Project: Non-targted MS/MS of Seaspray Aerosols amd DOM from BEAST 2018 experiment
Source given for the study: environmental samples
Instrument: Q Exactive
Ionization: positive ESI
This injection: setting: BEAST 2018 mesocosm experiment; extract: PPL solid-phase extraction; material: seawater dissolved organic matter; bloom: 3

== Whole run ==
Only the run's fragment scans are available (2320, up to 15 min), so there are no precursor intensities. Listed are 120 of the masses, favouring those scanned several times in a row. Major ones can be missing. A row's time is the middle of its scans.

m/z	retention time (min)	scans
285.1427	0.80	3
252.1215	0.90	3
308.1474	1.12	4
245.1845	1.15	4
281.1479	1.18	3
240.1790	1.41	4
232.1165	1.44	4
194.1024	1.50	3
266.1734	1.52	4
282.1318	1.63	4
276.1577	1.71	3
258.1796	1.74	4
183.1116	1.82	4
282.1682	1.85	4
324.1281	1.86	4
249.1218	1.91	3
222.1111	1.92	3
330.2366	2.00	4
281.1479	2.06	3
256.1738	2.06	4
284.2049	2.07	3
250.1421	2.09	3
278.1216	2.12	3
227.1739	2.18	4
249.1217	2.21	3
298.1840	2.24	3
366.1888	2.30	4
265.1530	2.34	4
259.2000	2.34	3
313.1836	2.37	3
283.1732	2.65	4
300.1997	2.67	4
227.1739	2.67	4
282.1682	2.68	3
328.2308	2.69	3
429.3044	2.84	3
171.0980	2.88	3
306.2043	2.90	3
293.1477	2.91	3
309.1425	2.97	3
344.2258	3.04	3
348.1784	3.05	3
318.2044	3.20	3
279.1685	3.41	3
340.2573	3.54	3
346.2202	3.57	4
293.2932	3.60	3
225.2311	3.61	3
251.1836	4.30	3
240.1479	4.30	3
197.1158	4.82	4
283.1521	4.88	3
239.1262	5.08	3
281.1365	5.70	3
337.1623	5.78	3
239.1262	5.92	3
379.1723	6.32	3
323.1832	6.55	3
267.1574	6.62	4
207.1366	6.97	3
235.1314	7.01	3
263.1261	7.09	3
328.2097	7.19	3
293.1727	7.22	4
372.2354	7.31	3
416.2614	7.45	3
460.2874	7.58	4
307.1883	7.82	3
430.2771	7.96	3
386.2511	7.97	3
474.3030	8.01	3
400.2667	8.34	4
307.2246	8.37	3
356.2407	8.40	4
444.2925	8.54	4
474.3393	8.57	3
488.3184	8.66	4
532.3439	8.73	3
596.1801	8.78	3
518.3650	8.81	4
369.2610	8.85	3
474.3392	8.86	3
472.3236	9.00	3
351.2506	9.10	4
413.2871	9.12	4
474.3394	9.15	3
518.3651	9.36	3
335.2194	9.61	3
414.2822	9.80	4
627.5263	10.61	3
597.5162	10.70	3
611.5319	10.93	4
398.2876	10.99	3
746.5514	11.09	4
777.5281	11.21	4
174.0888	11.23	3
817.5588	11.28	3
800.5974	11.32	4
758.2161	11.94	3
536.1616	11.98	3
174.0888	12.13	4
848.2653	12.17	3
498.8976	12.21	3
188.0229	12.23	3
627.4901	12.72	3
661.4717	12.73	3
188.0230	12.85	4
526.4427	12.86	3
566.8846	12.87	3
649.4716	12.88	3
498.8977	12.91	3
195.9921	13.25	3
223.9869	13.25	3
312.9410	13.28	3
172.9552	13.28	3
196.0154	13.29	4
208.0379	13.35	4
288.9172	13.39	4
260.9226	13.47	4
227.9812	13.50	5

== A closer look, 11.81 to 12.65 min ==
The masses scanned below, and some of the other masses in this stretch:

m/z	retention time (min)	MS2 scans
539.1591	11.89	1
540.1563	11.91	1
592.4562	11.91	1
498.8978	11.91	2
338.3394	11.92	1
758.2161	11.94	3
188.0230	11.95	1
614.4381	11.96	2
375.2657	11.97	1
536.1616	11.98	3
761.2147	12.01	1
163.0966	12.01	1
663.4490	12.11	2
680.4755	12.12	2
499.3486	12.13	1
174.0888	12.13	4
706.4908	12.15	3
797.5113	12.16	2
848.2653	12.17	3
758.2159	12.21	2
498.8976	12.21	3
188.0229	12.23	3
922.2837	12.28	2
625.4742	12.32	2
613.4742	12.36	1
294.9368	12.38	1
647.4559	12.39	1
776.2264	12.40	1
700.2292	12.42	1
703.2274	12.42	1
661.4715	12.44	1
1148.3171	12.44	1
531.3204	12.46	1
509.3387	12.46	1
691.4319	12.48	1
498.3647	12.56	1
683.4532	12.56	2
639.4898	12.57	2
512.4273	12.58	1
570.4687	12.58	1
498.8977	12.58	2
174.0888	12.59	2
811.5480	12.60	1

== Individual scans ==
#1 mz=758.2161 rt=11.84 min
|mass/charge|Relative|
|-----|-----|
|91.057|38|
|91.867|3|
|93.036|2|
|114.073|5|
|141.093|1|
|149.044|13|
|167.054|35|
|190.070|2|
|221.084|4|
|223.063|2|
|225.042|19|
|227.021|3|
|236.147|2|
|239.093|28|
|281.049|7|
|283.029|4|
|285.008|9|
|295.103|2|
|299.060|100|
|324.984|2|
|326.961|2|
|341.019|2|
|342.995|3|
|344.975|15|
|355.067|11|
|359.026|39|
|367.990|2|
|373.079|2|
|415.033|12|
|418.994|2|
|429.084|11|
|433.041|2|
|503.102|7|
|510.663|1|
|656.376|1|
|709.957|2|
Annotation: Reads as siloxane background ion.

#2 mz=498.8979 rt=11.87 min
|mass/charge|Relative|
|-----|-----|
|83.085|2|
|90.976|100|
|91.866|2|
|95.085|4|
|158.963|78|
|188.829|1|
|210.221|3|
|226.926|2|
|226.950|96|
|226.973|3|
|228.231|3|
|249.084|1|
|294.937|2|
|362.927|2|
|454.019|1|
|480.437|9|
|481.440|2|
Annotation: Reads as salt cluster ion.

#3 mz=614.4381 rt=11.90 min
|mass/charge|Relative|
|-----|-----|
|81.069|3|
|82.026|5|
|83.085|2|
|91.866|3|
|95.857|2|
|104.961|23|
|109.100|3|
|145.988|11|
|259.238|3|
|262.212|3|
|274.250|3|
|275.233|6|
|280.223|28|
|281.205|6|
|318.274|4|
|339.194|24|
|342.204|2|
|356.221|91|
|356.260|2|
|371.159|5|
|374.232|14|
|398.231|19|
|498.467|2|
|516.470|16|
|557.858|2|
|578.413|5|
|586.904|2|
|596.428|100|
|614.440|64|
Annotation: Ion formula probably C32H65NNaO6S+.
Chance of each structure for C32H65NO6S [M+Na]+:
CC(C)CCCCCCCCCCCC(O)C(CS(=O)(=O)O)NC(=O)C(O)CCCCCCCCCCC(C)C, p=0.19
not listed, p=0.81
Assigned peaks:
m/z 82.026 C2H5NNaO+
m/z 104.961 H2NaO3S+
m/z 145.988 C2H5NNaO3S+
m/z 275.233 C17H32NaO+
m/z 280.223 C15H31NNaO2+
m/z 339.194 C17H32NaO3S+
m/z 356.221 C17H35NNaO3S+
m/z 374.232 C17H37NNaO4S+
m/z 398.231 C19H37NNaO4S+
m/z 596.428 C32H63NNaO5S+ loss of H2O
m/z 614.440 C32H65NNaO6S+ precursor

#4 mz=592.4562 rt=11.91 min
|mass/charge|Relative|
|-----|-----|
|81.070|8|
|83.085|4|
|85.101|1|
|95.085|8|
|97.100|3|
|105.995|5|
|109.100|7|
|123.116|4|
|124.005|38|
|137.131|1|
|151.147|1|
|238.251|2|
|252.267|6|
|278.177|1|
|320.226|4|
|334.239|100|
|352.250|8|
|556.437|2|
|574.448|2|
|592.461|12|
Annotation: Likely formula C32H65NO6S ([M+H]+, ion C32H66NO6S+).
Chance of each structure for C32H65NO6S [M+H]+:
CC(C)CCCCCCCCCCCC(O)C(CS(=O)(=O)O)NC(=O)C(O)CCCCCCCCCCC(C)C, p=0.17
CCCCCCCCCCCCCCC(O)C(CS(=O)(=O)O)NC(=O)C(O)CCCCCCCCCCCCC, p=0.03
not listed, p=0.80
Assigned peaks:
m/z 81.070 C6H9+
m/z 83.085 C6H11+
m/z 95.085 C7H11+
m/z 105.995 C2H4NO2S+
m/z 109.100 C8H13+
m/z 124.005 C2H6NO3S+
m/z 252.267 C17H34N+
m/z 334.239 C17H36NO3S+
m/z 352.250 C17H38NO4S+
m/z 592.461 C32H66NO6S+ precursor

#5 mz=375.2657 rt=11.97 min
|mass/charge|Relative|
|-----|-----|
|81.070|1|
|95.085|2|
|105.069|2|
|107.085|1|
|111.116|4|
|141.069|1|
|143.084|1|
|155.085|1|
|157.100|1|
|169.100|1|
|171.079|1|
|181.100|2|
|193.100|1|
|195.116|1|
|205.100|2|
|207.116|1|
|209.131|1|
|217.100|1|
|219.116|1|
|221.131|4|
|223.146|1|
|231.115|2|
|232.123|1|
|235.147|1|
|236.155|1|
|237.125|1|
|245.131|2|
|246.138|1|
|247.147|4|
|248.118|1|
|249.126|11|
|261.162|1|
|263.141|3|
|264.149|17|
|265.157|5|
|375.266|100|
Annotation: Ion formula probably C27H35O+.
Assigned peaks:
m/z 81.070 C6H9+
m/z 95.085 C7H11+
m/z 105.069 C8H9+
m/z 111.116 C8H15+
m/z 141.069 C11H9+
m/z 143.084 C11H11+
m/z 155.085 C12H11+
m/z 181.100 C14H13+
m/z 193.100 C15H13+
m/z 195.116 C15H15+
m/z 205.100 C16H13+
m/z 207.116 C16H15+
m/z 209.131 C16H17+
m/z 219.116 C17H15+
m/z 221.131 C17H17+
m/z 223.146 C17H19+
m/z 231.115 C18H15+
m/z 235.147 C18H19+
m/z 237.125 C17H17O+
m/z 245.131 C19H17+
m/z 247.147 C19H19+
m/z 249.126 C18H17O+
m/z 263.141 C19H19O+
m/z 264.149 C19H20O+•
m/z 265.157 C19H21O+
m/z 375.266 C27H35O+ precursor

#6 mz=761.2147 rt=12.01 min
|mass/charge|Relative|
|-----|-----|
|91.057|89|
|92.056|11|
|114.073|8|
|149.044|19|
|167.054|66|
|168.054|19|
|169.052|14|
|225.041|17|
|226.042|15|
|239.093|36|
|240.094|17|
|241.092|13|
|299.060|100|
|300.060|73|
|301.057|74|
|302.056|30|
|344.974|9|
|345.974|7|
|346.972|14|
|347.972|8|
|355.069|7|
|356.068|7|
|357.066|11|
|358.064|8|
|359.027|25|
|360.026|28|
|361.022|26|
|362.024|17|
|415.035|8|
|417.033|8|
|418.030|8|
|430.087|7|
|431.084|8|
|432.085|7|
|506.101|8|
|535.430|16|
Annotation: By mass alone: 168.054 C10H6N3+, 149.044 C5H9O5+.

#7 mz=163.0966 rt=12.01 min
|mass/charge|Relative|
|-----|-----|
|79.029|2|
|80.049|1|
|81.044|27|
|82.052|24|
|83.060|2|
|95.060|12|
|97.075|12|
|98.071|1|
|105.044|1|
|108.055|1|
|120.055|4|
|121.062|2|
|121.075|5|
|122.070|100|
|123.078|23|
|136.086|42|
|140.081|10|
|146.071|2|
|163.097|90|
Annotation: The ion is C8H11N4+.
Assigned peaks:
m/z 81.044 C4H5N2+ loss of C4H6N2
m/z 95.060 C5H7N2+ loss of C3H4N2
m/z 97.075 C5H9N2+ loss of C3H2N2
m/z 120.055 C6H6N3+ loss of C2H5N
m/z 121.075 C7H9N2+ loss of CH2N2
m/z 122.070 C6H8N3+ loss of C2H3N
m/z 123.078 C6H9N3+•
m/z 136.086 C7H10N3+ loss of HCN
m/z 163.097 C8H11N4+ precursor

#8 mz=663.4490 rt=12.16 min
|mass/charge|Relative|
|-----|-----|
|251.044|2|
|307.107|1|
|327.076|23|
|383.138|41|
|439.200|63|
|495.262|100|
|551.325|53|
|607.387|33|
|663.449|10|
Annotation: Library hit: Tris(2,4-di-tert-butylphenyl)phosphate; C42H63O4P; [M+H]+; c1(OP(=O)(Oc2ccc(C(C)(C)C)cc2C(C)(C)C)Oc2ccc(C(C)(C)C)cc2C(C)(C)C)ccc(C(C)(C)C)cc1C(C)(C)C.
Assigned peaks:
m/z 383.138 C22H24O4P+
m/z 439.200 C26H32O4P+
m/z 495.262 C30H40O4P+
m/z 551.325 C34H48O4P+
m/z 607.387 C38H56O4P+ loss of C4H8
m/z 663.449 C42H64O4P+ precursor

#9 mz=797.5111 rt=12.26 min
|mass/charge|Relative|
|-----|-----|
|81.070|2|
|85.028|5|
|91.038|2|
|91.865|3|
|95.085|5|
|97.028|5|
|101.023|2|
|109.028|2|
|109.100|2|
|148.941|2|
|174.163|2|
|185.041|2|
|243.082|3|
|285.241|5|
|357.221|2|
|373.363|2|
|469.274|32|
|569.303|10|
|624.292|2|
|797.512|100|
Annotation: By mass alone: 109.100 C8H13+, 109.028 C6H5O2+, 101.023 C4H5O3+, 97.028 C5H5O2+, 95.085 C7H11+, 91.038 C3H7O3+, 85.028 C4H5O2+, 81.070 C6H9+.

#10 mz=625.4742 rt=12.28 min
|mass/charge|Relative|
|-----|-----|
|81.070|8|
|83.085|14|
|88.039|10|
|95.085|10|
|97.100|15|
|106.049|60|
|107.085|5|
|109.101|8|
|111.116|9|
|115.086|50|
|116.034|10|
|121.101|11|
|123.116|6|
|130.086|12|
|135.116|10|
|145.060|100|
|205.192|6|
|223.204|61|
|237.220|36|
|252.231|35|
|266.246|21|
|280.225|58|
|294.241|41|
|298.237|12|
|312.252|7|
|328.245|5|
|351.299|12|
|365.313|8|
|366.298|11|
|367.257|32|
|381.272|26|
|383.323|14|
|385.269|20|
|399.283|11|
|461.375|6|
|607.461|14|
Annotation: Likely formula C35H64N2O7 ([M+H]+, ion C35H65N2O7+).
Chance of each structure for C35H64N2O7 [M+H]+:
CC(C)CCCCCCCC=CCCC(=O)OC(CCCCCCCCCC(C)C)CC(=O)NCC(=O)NC(CO)C(=O)O (in silico), p=0.06
CCCCCC=CCCCCCCCC(=O)OC(CCCCCCC)CCCCCCC(=O)NCC(=O)NC(CO)C(=O)O, p=0.05
not listed, p=0.89
Assigned peaks:
m/z 81.070 C6H9+
m/z 83.085 C6H11+
m/z 88.039 C3H6NO2+
m/z 95.085 C7H11+
m/z 97.100 C7H13+
m/z 106.049 C3H8NO3+
m/z 107.085 C8H11+
m/z 109.101 C8H13+
m/z 111.116 C8H15+
m/z 115.086 C5H11N2O+
m/z 116.034 C4H6NO3+
m/z 121.101 C9H13+
m/z 123.116 C9H15+
m/z 130.086 C6H12NO2+
m/z 135.116 C10H15+
m/z 145.060 C5H9N2O3+
m/z 223.204 C15H27O+
m/z 237.220 C16H29O+
m/z 252.231 C16H30NO+
m/z 266.246 C17H32NO+
m/z 280.225 C17H30NO2+
m/z 294.241 C18H32NO2+
m/z 298.237 C17H32NO3+
m/z 351.299 C21H39N2O2+
m/z 365.313 C22H41N2O2+
m/z 366.298 C22H40NO3+
m/z 367.257 C20H35N2O4+
m/z 381.272 C21H37N2O4+
m/z 383.323 C22H43N2O3+
m/z 399.283 C21H39N2O5+
m/z 461.375 C33H49O+

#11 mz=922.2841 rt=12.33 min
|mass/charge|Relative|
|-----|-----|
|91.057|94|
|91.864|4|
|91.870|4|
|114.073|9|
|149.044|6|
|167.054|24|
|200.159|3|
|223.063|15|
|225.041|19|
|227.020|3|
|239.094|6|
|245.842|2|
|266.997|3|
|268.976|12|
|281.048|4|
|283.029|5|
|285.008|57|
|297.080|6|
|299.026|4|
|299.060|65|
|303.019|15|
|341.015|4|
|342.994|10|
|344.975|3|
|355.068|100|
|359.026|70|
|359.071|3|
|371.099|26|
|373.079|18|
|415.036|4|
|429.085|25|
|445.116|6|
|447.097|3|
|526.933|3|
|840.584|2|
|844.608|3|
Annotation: Reads as siloxane background ion.

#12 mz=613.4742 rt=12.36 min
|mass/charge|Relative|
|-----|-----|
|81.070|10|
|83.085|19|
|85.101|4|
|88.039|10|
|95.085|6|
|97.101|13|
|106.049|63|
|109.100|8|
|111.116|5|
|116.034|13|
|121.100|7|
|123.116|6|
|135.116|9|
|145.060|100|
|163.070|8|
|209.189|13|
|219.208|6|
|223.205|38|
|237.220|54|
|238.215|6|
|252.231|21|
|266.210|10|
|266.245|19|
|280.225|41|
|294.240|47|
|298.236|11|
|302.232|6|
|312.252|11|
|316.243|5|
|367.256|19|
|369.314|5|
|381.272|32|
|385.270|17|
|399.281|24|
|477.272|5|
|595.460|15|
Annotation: Likely formula C34H64N2O7 ([M+H]+, ion C34H65N2O7+).
Chance of each structure for C34H64N2O7 [M+H]+:
CCCCCCCCCCCCCC(=O)OC(CCCCCCC)CCCCCCC(=O)NCC(=O)NC(CO)C(=O)O, p=0.07
CCCCCCCCCCCCC(=O)OC(CCCCCCCC)CCCCCCC(=O)NCC(=O)NC(CO)C(=O)O, p=0.03
CC(C)CCCCCCCCCCC(=O)OC(CCCCCCCCCC(C)C)CC(=O)NCC(=O)NC(CO)C(=O)O (in silico), p=0.03
not listed, p=0.87
Assigned peaks:
m/z 81.070 C6H9+
m/z 83.085 C6H11+
m/z 85.101 C6H13+
m/z 88.039 C3H6NO2+
m/z 95.085 C7H11+
m/z 97.101 C7H13+
m/z 106.049 C3H8NO3+
m/z 109.100 C8H13+
m/z 111.116 C8H15+
m/z 116.034 C4H6NO3+
m/z 121.100 C9H13+
m/z 123.116 C9H15+
m/z 135.116 C10H15+
m/z 145.060 C5H9N2O3+
m/z 163.070 C5H11N2O4+
m/z 209.189 C14H25O+
m/z 219.208 C16H27+
m/z 223.205 C15H27O+
m/z 237.220 C16H29O+
m/z 238.215 C15H28NO+
m/z 252.231 C16H30NO+
m/z 266.210 C16H28NO2+
m/z 266.245 C17H32NO+
m/z 280.225 C17H30NO2+
m/z 294.240 C18H32NO2+
m/z 298.236 C17H32NO3+
m/z 312.252 C18H34NO3+
m/z 367.256 C20H35N2O4+
m/z 381.272 C21H37N2O4+

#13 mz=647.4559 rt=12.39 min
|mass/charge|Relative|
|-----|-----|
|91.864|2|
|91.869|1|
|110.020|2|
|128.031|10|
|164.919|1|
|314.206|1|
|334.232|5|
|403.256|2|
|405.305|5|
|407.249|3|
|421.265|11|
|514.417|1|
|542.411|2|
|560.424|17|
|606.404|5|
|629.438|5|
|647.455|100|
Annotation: Comes out with scan 10, and the two masses fit one molecule, C35H64N2O7, as [M+H]+ there and [M+Na]+ here. The ion is then C35H64N2NaO7+.
Chance of each structure for C35H64N2O7 [M+Na]+:
CCCCC=CCCCCCCCC(=O)OC(CCCCCCCC)CCCCCCC(=O)NCC(=O)NC(CO)C(=O)O, p=0.22
CC(C)CCCCCCCC=CCCC(=O)OC(CCCCCCCCCC(C)C)CC(=O)NCC(=O)NC(CO)C(=O)O (in silico), p=0.09
CCCCCC=CCCCCCCCC(=O)OC(CCCCCCC)CCCCCCC(=O)NCC(=O)NC(CO)C(=O)O, p=0.05
not listed, p=0.64
Assigned peaks:
m/z 110.020 C3H5NNaO2+
m/z 128.031 C3H7NNaO3+
m/z 407.249 C20H36N2NaO5+
m/z 421.265 C21H38N2NaO5+
m/z 560.424 C32H59NNaO5+ loss of C3H5NO2
m/z 647.455 C35H64N2NaO7+ precursor

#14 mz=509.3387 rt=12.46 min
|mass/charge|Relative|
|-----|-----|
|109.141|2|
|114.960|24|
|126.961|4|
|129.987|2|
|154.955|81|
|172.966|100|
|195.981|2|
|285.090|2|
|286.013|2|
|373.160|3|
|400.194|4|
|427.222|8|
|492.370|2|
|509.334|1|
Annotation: Formula candidates: C26H54O5PS+, score 0.20.

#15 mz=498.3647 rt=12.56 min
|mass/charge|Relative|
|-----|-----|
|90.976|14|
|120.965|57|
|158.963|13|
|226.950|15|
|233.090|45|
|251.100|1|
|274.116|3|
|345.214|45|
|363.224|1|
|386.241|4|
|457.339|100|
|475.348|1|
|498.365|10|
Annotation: The ion is C26H54NNaO4P+. This ion alone may not settle the call.
Assigned peaks:
m/z 233.090 C8H19NaO4P+
m/z 345.214 C16H35NaO4P+
m/z 457.339 C24H51NaO4P+ loss of C2H3N
m/z 498.365 C26H54NNaO4P+ precursor

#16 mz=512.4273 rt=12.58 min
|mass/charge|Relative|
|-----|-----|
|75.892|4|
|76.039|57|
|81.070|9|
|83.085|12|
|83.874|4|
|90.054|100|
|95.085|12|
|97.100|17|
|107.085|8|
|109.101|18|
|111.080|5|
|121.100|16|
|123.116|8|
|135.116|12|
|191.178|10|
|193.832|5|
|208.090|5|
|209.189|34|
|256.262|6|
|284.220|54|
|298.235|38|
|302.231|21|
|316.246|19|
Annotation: The ion is C30H58NO5+.
Assigned peaks:
m/z 76.039 C2H6NO2+
m/z 81.070 C6H9+
m/z 83.085 C6H11+
m/z 90.054 C3H8NO2+
m/z 95.085 C7H11+
m/z 97.100 C7H13+
m/z 107.085 C8H11+
m/z 109.101 C8H13+
m/z 111.080 C7H11O+
m/z 121.100 C9H13+
m/z 123.116 C9H15+
m/z 135.116 C10H15+
m/z 191.178 C14H23+
m/z 209.189 C14H25O+
m/z 256.262 C16H34NO+
m/z 284.220 C16H30NO3+
m/z 298.235 C17H32NO3+
m/z 302.231 C16H32NO4+
m/z 316.246 C17H34NO4+

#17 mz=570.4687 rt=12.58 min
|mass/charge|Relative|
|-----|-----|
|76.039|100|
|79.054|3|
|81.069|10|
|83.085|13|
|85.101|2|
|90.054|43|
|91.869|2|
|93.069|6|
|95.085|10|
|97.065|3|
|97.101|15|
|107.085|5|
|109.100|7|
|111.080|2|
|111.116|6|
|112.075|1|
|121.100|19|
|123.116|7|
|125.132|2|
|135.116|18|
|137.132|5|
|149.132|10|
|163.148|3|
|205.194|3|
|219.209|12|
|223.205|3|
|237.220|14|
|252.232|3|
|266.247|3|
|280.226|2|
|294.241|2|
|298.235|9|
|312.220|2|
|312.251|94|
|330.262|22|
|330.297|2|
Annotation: The ion is C33H64NO6+.
Assigned peaks:
m/z 76.039 C2H6NO2+
m/z 81.069 C6H9+
m/z 83.085 C6H11+
m/z 90.054 C3H8NO2+
m/z 93.069 C7H9+
m/z 95.085 C7H11+
m/z 97.101 C7H13+
m/z 107.085 C8H11+
m/z 109.100 C8H13+
m/z 111.116 C8H15+
m/z 121.100 C9H13+
m/z 123.116 C9H15+
m/z 135.116 C10H15+
m/z 137.132 C10H17+
m/z 149.132 C11H17+
m/z 219.209 C16H27+
m/z 237.220 C16H29O+
m/z 298.235 C17H32NO3+
m/z 312.251 C18H34NO3+
m/z 330.262 C18H36NO4+

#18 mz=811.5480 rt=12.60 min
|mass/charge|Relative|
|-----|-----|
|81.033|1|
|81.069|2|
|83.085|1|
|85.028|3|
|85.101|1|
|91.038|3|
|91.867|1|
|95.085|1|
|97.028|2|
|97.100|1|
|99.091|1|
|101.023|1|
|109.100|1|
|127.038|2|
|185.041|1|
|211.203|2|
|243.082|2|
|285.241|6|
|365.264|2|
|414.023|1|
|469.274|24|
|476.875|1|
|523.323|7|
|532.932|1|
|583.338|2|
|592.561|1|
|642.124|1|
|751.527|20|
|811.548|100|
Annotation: Neutral losses: C2H4O2 to 751.527. By mass alone: 127.038 C6H7O3+, 109.100 C8H13+, 101.023 C4H5O3+, 97.100 C7H13+, 97.028 C5H5O2+, 95.085 C7H11+, 91.038 C3H7O3+, 85.101 C6H13+, 85.028 C4H5O2+, 81.069 C6H9+.

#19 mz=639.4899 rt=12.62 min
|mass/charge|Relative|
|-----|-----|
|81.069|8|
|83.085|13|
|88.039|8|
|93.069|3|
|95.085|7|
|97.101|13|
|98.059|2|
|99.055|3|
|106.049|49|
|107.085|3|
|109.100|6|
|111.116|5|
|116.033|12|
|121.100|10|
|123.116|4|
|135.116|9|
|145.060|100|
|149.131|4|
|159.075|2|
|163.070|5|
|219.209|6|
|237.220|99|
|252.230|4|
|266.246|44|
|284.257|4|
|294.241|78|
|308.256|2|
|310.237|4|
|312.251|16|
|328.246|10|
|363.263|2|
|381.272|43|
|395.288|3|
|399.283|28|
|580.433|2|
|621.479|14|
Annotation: Likely formula C36H66N2O7 ([M+H]+, ion C36H67N2O7+).
Assigned peaks:
m/z 81.069 C6H9+
m/z 83.085 C6H11+
m/z 88.039 C3H6NO2+
m/z 95.085 C7H11+
m/z 97.101 C7H13+
m/z 106.049 C3H8NO3+
m/z 109.100 C8H13+
m/z 111.116 C8H15+
m/z 116.033 C4H6NO3+
m/z 121.100 C9H13+
m/z 123.116 C9H15+
m/z 135.116 C10H15+
m/z 145.060 C5H9N2O3+
m/z 149.131 C11H17+
m/z 163.070 C5H11N2O4+
m/z 219.209 C16H27+
m/z 237.220 C16H29O+
m/z 266.246 C17H32NO+
m/z 294.241 C18H32NO2+
m/z 312.251 C18H34NO3+
m/z 328.246 C18H34NO4+
m/z 381.272 C21H37N2O4+
m/z 399.283 C21H39N2O5+
m/z 621.479 C36H65N2O6+ loss of H2O

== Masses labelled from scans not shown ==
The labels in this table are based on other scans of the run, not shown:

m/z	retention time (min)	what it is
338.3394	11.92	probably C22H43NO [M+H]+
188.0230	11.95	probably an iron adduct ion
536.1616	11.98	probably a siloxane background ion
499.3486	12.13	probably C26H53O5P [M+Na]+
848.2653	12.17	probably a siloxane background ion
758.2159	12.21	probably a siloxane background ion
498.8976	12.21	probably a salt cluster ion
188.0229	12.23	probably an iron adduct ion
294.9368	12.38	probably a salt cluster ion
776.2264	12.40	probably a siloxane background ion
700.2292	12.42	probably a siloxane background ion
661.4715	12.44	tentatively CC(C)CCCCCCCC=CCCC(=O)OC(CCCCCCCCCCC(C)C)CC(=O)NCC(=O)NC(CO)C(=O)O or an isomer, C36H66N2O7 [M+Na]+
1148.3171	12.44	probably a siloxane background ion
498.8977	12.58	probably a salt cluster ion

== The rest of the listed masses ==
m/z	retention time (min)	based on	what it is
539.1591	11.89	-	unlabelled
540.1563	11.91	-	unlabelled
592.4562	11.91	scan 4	probably C32H65NO6S [M+H]+
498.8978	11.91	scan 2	probably a salt cluster ion
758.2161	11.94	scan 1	probably a siloxane background ion
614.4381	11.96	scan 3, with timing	probably [M+Na]+ of the molecule that gives 592.4562 (C32H65NO6S)
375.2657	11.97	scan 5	tentatively C27H35O+
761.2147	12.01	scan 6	unlabelled
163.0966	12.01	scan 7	C8H11N4+
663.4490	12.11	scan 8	putatively Tris(2,4-di-tert-butylphenyl)phosphate, C42H63O4P [M+H]+, usually a lab contaminant
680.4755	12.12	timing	probably [M+NH4]+ of the molecule that gives 663.4490 (putatively Tris(2,4-di-tert-butylphenyl)phosphate), usually a lab contaminant
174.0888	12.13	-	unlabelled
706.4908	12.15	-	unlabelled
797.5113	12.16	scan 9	unlabelled
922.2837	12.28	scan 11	probably a siloxane background ion
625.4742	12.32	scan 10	probably C35H64N2O7 [M+H]+
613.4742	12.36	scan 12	probably C34H64N2O7 [M+H]+
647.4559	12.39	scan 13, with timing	probably [M+Na]+ of the molecule that gives 625.4742 (C35H64N2O7)
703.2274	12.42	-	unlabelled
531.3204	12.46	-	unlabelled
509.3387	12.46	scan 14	unlabelled
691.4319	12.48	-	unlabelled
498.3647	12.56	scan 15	probably C26H54NNaO4P+
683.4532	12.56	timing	probably [M+2Na-H]+ of the molecule that gives 639.4898 (C36H66N2O7)
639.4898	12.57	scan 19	probably C36H66N2O7 [M+H]+
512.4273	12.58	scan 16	C30H58NO5+
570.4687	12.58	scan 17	C33H64NO6+
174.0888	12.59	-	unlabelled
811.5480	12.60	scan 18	unlabelled

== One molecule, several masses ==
- At 11.91 min, 2 masses probably come from one molecule, C32H65NO6S: 592.4562 [M+H]+ and 614.4381 [M+Na]+.
- At 12.11 min, 2 masses probably come from one molecule, putatively Tris(2,4-di-tert-butylphenyl)phosphate (C42H63O4P), usually a lab contaminant: 663.4490 [M+H]+ and 680.4755 [M+NH4]+.
- At 12.32 min, 2 masses probably come from one molecule, C35H64N2O7: 625.4742 [M+H]+ and 647.4559 [M+Na]+.
- At 12.57 min, 2 masses probably come from one molecule, C36H66N2O7: 639.4898 [M+H]+ and 683.4532 [M+2Na-H]+.